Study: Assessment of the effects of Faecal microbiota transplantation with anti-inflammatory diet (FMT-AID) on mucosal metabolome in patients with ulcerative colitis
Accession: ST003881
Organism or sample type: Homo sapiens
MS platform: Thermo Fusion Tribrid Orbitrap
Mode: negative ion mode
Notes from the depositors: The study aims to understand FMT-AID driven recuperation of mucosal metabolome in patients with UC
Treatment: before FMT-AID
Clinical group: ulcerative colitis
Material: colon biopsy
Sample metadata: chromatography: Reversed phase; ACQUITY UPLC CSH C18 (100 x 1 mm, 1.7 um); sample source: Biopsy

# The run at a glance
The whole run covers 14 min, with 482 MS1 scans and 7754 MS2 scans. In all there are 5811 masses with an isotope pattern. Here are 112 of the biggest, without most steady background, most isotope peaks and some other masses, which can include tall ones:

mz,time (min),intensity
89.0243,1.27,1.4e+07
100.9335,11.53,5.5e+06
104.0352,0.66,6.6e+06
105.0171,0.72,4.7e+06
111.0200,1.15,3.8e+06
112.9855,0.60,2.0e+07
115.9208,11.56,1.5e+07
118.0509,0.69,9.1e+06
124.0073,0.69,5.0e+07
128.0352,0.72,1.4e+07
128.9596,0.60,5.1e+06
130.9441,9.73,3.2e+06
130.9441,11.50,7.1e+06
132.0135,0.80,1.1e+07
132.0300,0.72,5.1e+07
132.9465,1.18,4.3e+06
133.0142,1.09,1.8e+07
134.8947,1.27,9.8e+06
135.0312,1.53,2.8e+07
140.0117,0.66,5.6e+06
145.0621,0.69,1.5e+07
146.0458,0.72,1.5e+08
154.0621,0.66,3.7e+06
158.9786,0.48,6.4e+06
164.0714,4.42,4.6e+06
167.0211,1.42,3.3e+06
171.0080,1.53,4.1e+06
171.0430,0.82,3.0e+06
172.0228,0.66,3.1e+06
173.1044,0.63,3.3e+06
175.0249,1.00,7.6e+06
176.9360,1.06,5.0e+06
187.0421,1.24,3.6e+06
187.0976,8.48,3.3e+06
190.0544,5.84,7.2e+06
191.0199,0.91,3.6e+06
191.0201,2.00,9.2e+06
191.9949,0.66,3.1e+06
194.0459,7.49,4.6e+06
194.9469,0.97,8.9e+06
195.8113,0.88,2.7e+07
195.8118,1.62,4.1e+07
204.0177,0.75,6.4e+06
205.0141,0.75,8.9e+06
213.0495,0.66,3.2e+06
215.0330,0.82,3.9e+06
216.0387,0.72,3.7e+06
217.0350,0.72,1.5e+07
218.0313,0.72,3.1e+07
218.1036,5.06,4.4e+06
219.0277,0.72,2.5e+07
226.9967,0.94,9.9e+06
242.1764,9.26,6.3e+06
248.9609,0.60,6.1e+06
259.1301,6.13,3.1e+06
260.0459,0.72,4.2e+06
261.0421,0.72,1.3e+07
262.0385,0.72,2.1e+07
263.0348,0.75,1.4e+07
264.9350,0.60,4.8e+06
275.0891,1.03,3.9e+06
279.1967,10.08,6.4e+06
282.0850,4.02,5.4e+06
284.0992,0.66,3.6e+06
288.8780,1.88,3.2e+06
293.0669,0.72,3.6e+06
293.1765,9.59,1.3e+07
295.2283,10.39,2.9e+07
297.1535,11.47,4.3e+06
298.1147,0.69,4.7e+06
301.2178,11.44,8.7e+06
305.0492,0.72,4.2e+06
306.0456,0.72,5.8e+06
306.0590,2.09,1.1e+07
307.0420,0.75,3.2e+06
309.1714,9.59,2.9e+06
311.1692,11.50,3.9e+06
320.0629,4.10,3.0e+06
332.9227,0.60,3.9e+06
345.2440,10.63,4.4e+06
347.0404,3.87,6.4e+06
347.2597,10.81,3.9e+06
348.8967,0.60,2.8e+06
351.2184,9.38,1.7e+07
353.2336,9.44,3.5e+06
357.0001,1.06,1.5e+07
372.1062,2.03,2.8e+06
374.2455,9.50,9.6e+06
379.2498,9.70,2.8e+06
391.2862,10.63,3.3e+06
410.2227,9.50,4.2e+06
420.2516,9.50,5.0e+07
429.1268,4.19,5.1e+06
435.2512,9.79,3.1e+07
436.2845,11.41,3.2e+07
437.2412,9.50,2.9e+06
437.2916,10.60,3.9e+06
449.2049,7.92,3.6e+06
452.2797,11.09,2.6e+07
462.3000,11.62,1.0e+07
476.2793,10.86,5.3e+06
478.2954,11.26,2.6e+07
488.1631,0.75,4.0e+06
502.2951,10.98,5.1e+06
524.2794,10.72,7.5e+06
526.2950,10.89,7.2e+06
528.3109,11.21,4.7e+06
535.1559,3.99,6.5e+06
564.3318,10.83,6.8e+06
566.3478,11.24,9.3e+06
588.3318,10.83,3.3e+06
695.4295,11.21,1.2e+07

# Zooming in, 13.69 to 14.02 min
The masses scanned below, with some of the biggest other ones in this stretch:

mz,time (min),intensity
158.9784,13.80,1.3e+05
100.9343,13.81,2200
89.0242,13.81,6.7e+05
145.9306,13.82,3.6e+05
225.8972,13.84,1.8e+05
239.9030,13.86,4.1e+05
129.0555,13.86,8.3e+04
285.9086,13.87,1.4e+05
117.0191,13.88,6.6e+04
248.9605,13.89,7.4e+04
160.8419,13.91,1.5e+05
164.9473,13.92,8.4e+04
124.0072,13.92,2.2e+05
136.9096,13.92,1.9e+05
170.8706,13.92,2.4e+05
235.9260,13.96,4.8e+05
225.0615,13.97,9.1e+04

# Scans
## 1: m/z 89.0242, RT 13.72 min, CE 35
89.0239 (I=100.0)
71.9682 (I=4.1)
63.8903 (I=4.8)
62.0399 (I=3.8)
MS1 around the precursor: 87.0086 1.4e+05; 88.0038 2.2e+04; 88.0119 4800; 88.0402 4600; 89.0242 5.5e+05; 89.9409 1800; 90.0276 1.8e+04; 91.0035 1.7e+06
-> Tentative composition C3H5O3-. This scan alone may not settle the call.

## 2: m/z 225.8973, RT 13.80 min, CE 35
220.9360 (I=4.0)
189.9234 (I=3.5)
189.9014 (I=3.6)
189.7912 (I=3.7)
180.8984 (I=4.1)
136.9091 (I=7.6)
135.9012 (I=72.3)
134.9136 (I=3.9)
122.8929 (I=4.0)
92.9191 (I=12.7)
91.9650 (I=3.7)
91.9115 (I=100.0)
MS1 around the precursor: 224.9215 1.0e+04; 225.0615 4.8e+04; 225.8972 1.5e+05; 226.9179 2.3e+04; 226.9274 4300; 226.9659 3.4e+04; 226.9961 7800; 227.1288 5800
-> Likely inorganic or metal-containing ion.

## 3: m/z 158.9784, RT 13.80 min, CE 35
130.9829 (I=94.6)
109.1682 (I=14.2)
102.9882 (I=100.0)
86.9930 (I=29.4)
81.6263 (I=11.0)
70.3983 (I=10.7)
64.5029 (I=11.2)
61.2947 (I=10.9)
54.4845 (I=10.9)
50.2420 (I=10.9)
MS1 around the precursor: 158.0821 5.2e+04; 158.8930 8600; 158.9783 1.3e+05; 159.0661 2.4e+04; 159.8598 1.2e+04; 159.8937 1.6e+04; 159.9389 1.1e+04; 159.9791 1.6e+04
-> Reads as magnesium adduct ion (MgC3H3O6-).

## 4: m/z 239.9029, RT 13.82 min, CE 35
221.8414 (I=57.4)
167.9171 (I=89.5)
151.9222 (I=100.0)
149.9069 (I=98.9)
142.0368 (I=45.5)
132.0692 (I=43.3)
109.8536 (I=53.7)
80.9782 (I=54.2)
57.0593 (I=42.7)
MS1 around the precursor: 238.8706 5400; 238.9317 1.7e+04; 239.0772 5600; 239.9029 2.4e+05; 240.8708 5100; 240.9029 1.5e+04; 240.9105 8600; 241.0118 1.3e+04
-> Likely inorganic or metal-containing ion.

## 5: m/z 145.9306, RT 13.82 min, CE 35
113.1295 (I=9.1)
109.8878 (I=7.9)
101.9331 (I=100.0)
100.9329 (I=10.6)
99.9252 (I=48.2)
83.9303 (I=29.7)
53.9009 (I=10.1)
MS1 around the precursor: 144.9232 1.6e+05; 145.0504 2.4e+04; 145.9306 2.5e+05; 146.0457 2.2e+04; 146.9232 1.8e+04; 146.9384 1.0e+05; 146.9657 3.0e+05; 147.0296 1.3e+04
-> Likely inorganic or metal-containing ion.

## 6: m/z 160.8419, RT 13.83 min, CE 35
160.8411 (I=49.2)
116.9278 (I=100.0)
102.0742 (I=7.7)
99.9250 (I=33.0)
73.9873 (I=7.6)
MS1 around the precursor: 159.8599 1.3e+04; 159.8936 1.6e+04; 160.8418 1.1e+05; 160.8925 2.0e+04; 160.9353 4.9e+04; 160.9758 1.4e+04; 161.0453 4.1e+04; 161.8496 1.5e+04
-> Likely inorganic or metal-containing ion. This scan alone may not settle the call. The spectrum may be mixed.

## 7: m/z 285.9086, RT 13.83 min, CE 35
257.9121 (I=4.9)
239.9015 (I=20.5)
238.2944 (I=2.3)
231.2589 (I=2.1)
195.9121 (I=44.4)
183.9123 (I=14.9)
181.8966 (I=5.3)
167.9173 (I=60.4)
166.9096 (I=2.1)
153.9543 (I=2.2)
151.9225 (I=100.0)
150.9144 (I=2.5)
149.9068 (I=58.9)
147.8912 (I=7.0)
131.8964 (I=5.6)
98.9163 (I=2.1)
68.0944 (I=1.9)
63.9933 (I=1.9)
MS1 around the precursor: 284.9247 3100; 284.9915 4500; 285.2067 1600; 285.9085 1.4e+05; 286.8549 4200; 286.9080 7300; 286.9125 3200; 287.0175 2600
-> Likely inorganic or metal-containing ion.

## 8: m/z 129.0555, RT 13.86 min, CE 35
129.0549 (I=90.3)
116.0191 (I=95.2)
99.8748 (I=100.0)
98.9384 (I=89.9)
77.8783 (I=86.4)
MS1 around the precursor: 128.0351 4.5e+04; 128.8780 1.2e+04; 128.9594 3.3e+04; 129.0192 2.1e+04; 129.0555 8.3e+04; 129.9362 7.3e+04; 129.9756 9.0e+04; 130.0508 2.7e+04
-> Tentative composition C6H9O3-. This scan alone may not settle the call. Much of the strong signal is not assigned to this ion.

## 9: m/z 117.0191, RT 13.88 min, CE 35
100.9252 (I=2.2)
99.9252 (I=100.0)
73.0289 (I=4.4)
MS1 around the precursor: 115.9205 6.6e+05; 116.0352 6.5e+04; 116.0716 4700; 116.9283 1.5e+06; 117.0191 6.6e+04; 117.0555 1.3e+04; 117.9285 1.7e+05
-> C4H5O4-; most likely C4H6O4 as [M-H]-. No structure assigned. The spectrum may be mixed.

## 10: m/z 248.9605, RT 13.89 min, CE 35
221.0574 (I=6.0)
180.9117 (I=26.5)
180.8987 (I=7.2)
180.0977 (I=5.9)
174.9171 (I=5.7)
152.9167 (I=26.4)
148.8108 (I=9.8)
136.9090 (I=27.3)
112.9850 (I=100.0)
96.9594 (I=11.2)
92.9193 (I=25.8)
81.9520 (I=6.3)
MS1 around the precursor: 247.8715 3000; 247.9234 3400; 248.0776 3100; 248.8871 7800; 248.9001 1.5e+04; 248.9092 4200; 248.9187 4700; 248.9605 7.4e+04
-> Likely inorganic or metal-containing ion. This scan alone may not settle the call.

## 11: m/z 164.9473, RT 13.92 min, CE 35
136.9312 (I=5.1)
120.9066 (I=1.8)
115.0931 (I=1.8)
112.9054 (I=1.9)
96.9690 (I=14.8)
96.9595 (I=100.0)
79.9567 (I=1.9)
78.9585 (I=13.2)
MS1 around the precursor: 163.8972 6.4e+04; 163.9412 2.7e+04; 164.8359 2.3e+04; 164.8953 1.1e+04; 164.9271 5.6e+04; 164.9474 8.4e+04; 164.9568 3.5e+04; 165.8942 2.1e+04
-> Likely inorganic or metal-containing ion. The spectrum may be mixed.

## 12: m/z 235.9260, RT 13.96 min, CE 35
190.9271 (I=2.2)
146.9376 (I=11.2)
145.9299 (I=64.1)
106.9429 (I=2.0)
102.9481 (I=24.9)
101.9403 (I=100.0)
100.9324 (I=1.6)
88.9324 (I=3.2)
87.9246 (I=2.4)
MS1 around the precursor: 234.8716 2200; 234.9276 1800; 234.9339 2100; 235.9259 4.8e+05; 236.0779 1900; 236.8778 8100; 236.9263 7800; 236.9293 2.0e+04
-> Likely inorganic or metal-containing ion.

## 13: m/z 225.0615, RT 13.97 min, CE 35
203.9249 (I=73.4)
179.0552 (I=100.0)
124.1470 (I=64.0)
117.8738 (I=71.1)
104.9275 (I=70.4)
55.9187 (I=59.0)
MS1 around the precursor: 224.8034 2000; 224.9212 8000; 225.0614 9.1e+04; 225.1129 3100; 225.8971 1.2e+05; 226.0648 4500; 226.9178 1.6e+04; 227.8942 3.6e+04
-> Tentative composition C7H13O8-. Much of the strong signal is not assigned to this ion.

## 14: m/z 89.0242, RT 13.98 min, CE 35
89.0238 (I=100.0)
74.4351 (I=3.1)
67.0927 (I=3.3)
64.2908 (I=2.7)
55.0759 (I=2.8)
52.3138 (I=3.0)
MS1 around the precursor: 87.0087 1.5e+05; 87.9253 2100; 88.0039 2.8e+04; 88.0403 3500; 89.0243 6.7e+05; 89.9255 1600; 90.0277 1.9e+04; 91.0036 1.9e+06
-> Tentative composition C3H5O3-. This scan alone may not settle the call.

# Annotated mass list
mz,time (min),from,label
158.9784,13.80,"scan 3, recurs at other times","probably a magnesium adduct ion (perhaps background, or a peak's tail)"
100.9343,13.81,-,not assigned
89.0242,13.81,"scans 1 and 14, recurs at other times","tentatively C3H5O3- (perhaps background, or a peak's tail)"
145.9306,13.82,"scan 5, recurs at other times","probably an inorganic or metal-containing ion (perhaps background, or a peak's tail)"
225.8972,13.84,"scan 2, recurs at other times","probably an inorganic or metal-containing ion (perhaps background, or a peak's tail)"
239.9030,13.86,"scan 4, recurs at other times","probably an inorganic or metal-containing ion (perhaps background, or a peak's tail)"
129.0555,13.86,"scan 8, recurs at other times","tentatively C6H9O3- (the spectrum may be mixed) (perhaps background, or a peak's tail)"
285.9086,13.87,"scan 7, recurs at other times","probably an inorganic or metal-containing ion (perhaps background, or a peak's tail)"
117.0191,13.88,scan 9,probably C4H6O4 [M-H]- (the spectrum may be mixed)
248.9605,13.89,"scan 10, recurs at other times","probably an inorganic or metal-containing ion (perhaps background, or a peak's tail)"
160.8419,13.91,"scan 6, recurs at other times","probably an inorganic or metal-containing ion (perhaps background, or a peak's tail)"
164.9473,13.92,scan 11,probably an inorganic or metal-containing ion
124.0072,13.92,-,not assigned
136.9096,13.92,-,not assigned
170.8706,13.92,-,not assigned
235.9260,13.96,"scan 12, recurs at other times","probably an inorganic or metal-containing ion (perhaps background, or a peak's tail)"
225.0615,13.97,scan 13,tentatively C7H13O8- (the spectrum may be mixed)